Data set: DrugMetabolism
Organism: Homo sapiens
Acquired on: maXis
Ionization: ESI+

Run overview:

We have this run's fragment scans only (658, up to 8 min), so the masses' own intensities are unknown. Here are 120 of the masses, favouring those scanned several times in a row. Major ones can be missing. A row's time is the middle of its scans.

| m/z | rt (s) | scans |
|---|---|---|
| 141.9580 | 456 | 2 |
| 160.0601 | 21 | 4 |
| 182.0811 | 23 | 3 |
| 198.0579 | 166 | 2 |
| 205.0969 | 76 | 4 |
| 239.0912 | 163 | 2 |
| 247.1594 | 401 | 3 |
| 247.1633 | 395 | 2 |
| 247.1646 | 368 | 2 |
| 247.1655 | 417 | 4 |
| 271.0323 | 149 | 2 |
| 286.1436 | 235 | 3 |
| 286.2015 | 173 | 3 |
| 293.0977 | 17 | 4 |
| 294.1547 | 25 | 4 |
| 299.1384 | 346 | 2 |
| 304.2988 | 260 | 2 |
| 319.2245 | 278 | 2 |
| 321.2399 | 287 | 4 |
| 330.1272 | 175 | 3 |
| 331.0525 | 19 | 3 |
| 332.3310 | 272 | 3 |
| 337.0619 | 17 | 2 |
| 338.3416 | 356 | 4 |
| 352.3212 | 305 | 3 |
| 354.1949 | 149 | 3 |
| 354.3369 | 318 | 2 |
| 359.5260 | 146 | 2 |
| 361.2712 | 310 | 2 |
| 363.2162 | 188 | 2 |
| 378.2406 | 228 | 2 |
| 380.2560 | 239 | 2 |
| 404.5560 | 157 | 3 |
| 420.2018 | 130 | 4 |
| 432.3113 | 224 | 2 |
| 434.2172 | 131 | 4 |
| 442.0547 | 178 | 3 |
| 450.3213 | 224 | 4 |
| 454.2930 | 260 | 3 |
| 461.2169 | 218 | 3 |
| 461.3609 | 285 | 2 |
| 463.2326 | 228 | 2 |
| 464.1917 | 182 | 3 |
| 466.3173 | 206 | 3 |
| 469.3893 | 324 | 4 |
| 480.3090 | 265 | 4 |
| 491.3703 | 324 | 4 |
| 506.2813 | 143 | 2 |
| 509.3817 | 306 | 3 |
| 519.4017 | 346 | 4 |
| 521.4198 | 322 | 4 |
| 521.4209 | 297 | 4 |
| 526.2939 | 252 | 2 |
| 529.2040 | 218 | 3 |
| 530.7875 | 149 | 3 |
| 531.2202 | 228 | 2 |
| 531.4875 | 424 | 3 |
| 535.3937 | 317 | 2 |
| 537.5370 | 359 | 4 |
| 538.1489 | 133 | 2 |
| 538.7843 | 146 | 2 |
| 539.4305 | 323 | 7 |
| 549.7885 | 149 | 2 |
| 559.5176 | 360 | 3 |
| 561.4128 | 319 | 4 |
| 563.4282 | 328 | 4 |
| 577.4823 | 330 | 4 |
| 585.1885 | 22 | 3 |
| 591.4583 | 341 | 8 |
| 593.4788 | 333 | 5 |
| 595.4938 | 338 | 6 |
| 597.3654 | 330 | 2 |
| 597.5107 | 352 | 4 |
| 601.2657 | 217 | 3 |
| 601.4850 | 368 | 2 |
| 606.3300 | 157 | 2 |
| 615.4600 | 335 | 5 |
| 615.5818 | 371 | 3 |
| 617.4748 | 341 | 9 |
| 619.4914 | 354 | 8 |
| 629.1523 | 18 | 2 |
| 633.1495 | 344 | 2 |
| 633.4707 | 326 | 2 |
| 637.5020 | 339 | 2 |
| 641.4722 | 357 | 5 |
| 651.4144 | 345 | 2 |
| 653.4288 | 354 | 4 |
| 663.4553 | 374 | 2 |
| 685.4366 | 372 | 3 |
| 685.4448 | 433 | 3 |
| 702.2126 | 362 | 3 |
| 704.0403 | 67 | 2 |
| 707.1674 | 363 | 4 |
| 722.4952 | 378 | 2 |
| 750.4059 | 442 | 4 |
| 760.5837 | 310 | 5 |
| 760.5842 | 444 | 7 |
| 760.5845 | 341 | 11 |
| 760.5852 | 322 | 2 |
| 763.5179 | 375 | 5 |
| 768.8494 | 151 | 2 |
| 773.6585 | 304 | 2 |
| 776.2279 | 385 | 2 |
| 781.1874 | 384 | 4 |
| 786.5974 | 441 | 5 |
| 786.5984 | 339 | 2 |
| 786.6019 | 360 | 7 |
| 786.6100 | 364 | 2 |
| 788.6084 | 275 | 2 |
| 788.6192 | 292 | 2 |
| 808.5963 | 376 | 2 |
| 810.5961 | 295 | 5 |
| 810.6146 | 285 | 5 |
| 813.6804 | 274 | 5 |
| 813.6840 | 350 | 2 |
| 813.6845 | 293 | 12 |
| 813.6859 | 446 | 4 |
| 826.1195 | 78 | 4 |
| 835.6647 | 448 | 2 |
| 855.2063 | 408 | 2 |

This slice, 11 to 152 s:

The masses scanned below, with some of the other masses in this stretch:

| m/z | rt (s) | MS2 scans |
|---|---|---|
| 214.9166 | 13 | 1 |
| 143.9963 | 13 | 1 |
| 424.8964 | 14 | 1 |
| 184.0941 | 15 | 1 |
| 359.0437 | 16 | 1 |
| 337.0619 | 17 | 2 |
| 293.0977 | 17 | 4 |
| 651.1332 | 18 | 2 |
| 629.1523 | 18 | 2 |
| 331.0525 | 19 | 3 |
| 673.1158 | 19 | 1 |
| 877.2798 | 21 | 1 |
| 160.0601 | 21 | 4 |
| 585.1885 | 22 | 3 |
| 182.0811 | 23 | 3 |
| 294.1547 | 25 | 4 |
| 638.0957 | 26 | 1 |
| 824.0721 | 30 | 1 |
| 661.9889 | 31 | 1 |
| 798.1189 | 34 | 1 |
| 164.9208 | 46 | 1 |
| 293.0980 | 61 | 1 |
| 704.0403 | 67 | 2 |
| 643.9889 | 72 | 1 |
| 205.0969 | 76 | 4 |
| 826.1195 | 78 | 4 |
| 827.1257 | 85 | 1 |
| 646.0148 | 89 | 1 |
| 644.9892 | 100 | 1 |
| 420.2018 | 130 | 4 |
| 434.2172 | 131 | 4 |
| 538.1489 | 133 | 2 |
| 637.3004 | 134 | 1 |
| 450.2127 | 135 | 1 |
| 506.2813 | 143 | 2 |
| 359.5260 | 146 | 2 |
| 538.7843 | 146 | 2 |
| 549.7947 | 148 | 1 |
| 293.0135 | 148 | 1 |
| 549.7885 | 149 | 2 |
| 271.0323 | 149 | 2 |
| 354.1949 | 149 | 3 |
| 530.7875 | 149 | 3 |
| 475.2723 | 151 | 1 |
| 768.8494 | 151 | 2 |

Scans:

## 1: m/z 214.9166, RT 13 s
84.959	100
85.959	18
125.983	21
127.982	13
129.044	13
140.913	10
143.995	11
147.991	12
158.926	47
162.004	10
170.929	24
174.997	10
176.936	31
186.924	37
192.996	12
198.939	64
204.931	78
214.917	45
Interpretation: Reads as inorganic or metal-containing ion. (p = 0.80)

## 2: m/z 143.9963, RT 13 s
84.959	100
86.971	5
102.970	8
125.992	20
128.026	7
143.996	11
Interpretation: Reads as calcium adduct ion (CaC3H6NO3+). A better scan would help confirm this. (p = 0.78)

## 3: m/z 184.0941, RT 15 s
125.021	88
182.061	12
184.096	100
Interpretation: Ion formula C7H15NNaO3+; adduct and structure open. A better scan would help confirm this. (p = 0.94).
Fragment ions:
184.096: C7H15NNaO3+ (precursor)
125.021: C4H6NaO3+ loss of C3H9N
Candidates for C7H16NO3 [M+Na]+, with the chance of each:
0.24 Carnitine, C[N+](C)(C)CC(O)CC(=O)O
0.76 other

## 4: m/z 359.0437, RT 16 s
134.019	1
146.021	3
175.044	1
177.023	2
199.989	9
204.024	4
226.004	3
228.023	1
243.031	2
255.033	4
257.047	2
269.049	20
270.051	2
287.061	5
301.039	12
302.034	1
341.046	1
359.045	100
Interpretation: Ranked ion formulas (unconfirmed): C15H11N4O5S+, score 0.13. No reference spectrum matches.

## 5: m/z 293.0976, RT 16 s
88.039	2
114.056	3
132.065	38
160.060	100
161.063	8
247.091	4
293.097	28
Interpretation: Level 2: EDTA | C10H16N2O8 | [M+H]+ | O=C(O)CN(CCN(CC(=O)O)CC(=O)O)CC(=O)O. Class: Organic acids and derivatives / Carboxylic acids and derivatives.
Fragment ions:
293.097: C10H17N2O8+ (precursor)
247.091: C9H15N2O6+ loss of CH2O2
160.060: C6H10NO4+ (piece *CCN(CC(=O)O)CC(=O)O)
132.065: C5H10NO3+
114.056: C5H8NO2+
88.039: C3H6NO2+

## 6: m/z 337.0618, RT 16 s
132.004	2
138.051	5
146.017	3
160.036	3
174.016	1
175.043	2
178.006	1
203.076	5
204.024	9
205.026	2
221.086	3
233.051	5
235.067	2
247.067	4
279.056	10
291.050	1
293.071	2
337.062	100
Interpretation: Appears at about the same time as scan 5, and the two masses fit one molecule, C10H16N2O8, as [M+H]+ there and [M+2Na-H]+ here. From this scan alone: Tentative composition C10H9N8O6+. A better scan would help confirm this. (p = 0.72).
Fragment ions:
337.062: C10H9N8O6+ (precursor)
293.071: C9H9N8O4+ loss of CO2
279.056: C8H7N8O4+ loss of C2H2O2
247.067: C8H7N8O2+ loss of C2H2O4

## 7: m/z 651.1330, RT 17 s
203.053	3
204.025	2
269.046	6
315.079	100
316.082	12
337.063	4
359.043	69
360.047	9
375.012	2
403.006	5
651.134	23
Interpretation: Ranked ion formulas (unconfirmed): C30H28NaO15+, score 0.23. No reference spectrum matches.

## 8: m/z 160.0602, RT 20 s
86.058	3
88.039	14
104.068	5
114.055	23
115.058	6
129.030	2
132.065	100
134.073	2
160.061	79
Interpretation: Ion formula C6H10NO4+; adduct and structure open. May be an in-source fragment. (p = 0.96).
Fragment ions:
160.061: C6H10NO4+ (precursor)
132.065: C5H10NO3+ loss of CO
114.055: C5H8NO2+ loss of CH2O2
88.039: C3H6NO2+ loss of C3H4O2

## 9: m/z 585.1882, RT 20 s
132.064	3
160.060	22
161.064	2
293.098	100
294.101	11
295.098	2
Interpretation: Elutes with scan 5, and together they fit one molecule, C10H16N2O8, as [M+H]+ there and [2M+H]+ here. So this ion is probably C20H33N4O16+.
Fragment ions:
160.060: C6H10NO4+

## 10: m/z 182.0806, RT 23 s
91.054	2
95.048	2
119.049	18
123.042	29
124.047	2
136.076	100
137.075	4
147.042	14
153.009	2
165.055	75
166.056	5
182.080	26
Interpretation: Tyrosine, C9H11NO3, [M+H]+, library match (level 2). SMILES NC(Cc1ccc(O)cc1)C(=O)O. Belongs to Carboxylic acids and derivatives.
Fragment ions:
182.080: C9H12NO3+ (precursor)
165.055: C9H9O3+ loss of NH3
147.042: C9H7O2+ loss of H2O + NH3
136.076: C8H10NO+ loss of CH2O2
123.042: C7H7O2+ loss of C2H5NO
119.049: C8H7O+ loss of CH5NO2
95.048: C6H7O+ loss of C3H5NO2
91.054: C7H7+ loss of C2H5NO3

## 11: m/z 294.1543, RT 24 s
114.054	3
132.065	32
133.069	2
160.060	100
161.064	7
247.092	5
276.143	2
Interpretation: C12H24NO7+; most likely C12H23NO7 as [M+H]+. No structure assigned. (p = 0.77). Likely class: Carboxylic acids and derivatives.
Fragment ions:
160.060: C6H10NO4+
132.065: C5H10NO3+

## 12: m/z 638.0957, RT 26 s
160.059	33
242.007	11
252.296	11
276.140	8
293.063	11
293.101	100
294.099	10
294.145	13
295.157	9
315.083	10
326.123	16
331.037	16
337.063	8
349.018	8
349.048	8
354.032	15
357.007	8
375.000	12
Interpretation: Ranked ion formulas (unconfirmed): C26H24NO18+, score 0.16; C30H24NO13S+, score 0.15. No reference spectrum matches.

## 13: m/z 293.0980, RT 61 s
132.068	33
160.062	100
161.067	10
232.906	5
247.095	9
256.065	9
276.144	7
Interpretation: EDTA, O=C(O)CN(CCN(CC(=O)O)CC(=O)O)CC(=O)O; C10H16N2O8, [M+H]+. No standard was run. (p = 0.93). Likely class: Carboxylic acids and derivatives.
Candidates for C10H16N2O8 [M+H]+, with the chance of each:
0.93 EDTA, O=C(O)CN(CCN(CC(=O)O)CC(=O)O)CC(=O)O
0.07 other

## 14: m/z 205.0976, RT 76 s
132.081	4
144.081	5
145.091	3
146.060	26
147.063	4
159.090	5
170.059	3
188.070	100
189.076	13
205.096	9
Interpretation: Ion formula C11H13N2O2+; adduct and structure open. (p = 1.00). Likely class: Indoles and derivatives.
Fragment ions:
205.096: C11H13N2O2+ (precursor)
188.070: C11H10NO2+ loss of NH3
159.090: C10H11N2+ loss of CH2O2
146.060: C9H8NO+ loss of C2H5NO
144.081: C10H10N+ loss of CH3NO2
132.081: C9H10N+ loss of C2H3NO2

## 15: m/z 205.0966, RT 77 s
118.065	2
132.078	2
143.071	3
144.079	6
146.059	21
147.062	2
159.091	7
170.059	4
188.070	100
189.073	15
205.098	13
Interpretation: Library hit: Tryptophan; C11H12N2O2; [M+H]+; NC(Cc1c[nH]c2ccccc12)C(=O)O. The isomer O=C(O)CNCc1c[nH]c2ccccc12 fits about as well. Class: Organoheterocyclic compounds > Indoles and derivatives.
Fragment ions:
205.098: C11H13N2O2+ (precursor)
188.070: C11H10NO2+ loss of NH3
170.059: C11H8NO+ loss of H2O + NH3
159.091: C10H11N2+ loss of CH2O2
146.059: C9H8NO+ loss of C2H5NO
144.079: C10H10N+ loss of CH3NO2
118.065: C8H8N+ loss of C3H5NO2

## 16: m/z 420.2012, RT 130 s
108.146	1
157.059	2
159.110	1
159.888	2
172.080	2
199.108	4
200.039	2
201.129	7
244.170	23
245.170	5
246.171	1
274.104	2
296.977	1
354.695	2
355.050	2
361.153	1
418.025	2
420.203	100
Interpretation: C22H30NO7+; most likely C22H29NO7 as [M+H]+. No structure assigned. A better scan would help confirm this. (p = 0.74).
Fragment ions:
420.203: C22H30NO7+ (precursor)
274.104: C15H16NO4+
244.170: C16H22NO+
Candidates for C22H29NO7 [M+H]+, with the chance of each:
0.35 O=C(O)C1OC(Oc2ccc3c(c2)C24CCCCC2C(C3)NCC4)C(O)C(O)C1O
0.09 O=C(O)C1OC(Oc2ccc3c(c2)C24CCNC(CC2)CC4CC3)C(O)C(O)C1O
0.56 other

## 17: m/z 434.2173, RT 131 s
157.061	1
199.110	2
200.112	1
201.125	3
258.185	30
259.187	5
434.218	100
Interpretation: [M+H]+ of C23H31NO7; a weak lead is dextrorphan O-glucuronide, CN1CCC23CCCCC2C1Cc1ccc(OC2OC(C(=O)O)C(O)C(O)C2O)cc13 or something close to it. (p = 0.68). Likely class: Morphinans.
Fragment ions:
434.218: C23H32NO7+ (precursor)
258.185: C17H24NO+
201.125: C14H17O+
199.110: C14H15O+

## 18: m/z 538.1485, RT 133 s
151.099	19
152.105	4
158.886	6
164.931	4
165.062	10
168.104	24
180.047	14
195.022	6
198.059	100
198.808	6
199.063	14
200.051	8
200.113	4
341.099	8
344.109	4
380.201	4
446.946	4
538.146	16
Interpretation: Tentative composition C23H28N3O10S+. (p = 0.58).
Fragment ions:
538.146: C23H28N3O10S+ (precursor)
180.047: C9H10NOS+

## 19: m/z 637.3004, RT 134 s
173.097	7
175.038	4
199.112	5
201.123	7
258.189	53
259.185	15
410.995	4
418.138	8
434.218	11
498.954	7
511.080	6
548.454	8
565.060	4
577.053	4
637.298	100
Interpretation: Ion formula C31H45N2O12+; adduct and structure open. A better scan would help confirm this.

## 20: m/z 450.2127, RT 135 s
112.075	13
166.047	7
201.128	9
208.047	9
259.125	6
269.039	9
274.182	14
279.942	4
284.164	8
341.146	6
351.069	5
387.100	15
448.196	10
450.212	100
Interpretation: Tentative composition C23H32NO8+. A better scan would help confirm this.

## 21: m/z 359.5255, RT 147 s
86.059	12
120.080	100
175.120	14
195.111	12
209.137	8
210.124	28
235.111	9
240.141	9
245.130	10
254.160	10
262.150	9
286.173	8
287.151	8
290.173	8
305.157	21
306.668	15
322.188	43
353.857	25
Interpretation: Low-mass fragments fit 86.059 C4H8NO+. No confident formula. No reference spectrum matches.

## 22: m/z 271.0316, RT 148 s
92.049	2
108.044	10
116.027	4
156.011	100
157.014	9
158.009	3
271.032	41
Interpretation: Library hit: sulfamethizole; C9H10N4O2S2; [M+H]+; Cc1nnc(NS(=O)(=O)c2ccc(N)cc2)s1. Class: Benzenoids / Benzene and substituted derivatives.
Fragment ions:
271.032: C9H11N4O2S2+ (precursor)
158.009: C6H8NS2+
156.011: C6H6NO2S+ (piece *S(=O)(=O)c1ccc(N)cc1)
116.027: C3H6N3S+
108.044: C6H6NO+
92.049: C6H6N+ (piece *c1ccc(N)cc1)

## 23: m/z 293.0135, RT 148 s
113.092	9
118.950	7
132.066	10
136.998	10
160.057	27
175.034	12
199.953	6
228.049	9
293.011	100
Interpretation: Appears at about the same time as scan 22, and the two masses fit one molecule, C9H10N4O2S2, as [M+H]+ there and [M+Na]+ here. That would make the ion C9H10N4NaO2S2+.
Fragment ions:
293.011: C9H10N4NaO2S2+ (precursor)
199.953: C3H3N3NaO2S2+ loss of C6H7N

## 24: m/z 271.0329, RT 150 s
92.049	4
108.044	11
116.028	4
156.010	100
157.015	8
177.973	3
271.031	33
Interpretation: Level 2: sulfamethizole | C9H10N4O2S2 | [M+H]+ | O=S(=O)(Nc1nnc(C)s1)c1ccc(N)cc1. Class: Benzenoids > Benzene and substituted derivatives.
Fragment ions:
271.031: C9H11N4O2S2+ (precursor)
156.010: C6H6NO2S+ (piece *S(=O)(=O)c1ccc(N)cc1)
116.028: C3H6N3S+
108.044: C6H6NO+
92.049: C6H6N+ (piece *c1ccc(N)cc1)

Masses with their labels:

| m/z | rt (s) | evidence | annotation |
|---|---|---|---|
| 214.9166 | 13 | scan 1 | probably an inorganic or metal-containing ion |
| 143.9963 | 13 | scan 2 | probably a calcium adduct ion |
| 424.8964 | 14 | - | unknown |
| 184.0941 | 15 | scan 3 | probably C7H15NNaO3+ |
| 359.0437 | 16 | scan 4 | unknown |
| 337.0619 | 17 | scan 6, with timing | tentatively C10H9N8O6+, though it may just be [M+2Na-H]+ of the molecule that gives 293.0977 (putatively EDTA), usually a lab contaminant |
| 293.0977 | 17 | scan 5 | putatively EDTA, C10H16N2O8 [M+H]+, usually a lab contaminant |
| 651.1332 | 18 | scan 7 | unknown |
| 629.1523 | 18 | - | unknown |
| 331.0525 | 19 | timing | probably [M+K]+ of the molecule that gives 293.0977 (putatively EDTA), usually a lab contaminant |
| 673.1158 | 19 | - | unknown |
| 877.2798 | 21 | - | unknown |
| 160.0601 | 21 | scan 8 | C6H10NO4+ |
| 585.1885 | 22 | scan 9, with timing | probably [2M+H]+ of the molecule that gives 293.0977 (putatively EDTA), usually a lab contaminant |
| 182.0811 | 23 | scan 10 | putatively Tyrosine, C9H11NO3 [M+H]+ |
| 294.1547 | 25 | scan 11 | probably C12H23NO7 [M+H]+ |
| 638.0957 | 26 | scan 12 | unknown |
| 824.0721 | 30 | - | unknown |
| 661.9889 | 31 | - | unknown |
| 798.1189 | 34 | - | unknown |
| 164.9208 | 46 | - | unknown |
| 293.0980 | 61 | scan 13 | EDTA, C10H16N2O8 [M+H]+, usually a lab contaminant |
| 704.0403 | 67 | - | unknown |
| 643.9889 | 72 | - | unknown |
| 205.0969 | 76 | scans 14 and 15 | putatively Tryptophan or an isomer, C11H12N2O2 [M+H]+ |
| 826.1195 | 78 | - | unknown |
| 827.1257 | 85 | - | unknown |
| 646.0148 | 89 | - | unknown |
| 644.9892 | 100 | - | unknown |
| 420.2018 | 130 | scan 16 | probably C22H29NO7 [M+H]+ |
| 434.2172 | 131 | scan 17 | tentatively dextrorphan O-glucuronide or an isomer, C23H31NO7 [M+H]+ |
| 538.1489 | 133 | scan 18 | tentatively C23H28N3O10S+ |
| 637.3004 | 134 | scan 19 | probably C31H45N2O12+ |
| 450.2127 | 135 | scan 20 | tentatively C23H32NO8+ |
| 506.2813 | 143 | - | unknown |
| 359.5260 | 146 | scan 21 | unknown |
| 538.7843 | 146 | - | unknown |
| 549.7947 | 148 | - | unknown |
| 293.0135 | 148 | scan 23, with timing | probably [M+Na]+ of the molecule that gives 271.0323 (putatively sulfamethizole), often an added standard |
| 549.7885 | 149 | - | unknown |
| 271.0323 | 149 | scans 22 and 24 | putatively sulfamethizole, C9H10N4O2S2 [M+H]+, often an added standard |
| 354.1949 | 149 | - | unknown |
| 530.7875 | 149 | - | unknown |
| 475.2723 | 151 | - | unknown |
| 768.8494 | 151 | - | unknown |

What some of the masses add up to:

- At 17 s, 3 masses probably come from one molecule, putatively EDTA (C10H16N2O8), usually a lab contaminant: 293.0977 [M+H]+, 331.0525 [M+K]+ and 585.1885 [2M+H]+.
- At 149 s, 2 masses probably come from one molecule, putatively sulfamethizole (C9H10N4O2S2), often an added standard: 271.0323 [M+H]+ and 293.0135 [M+Na]+.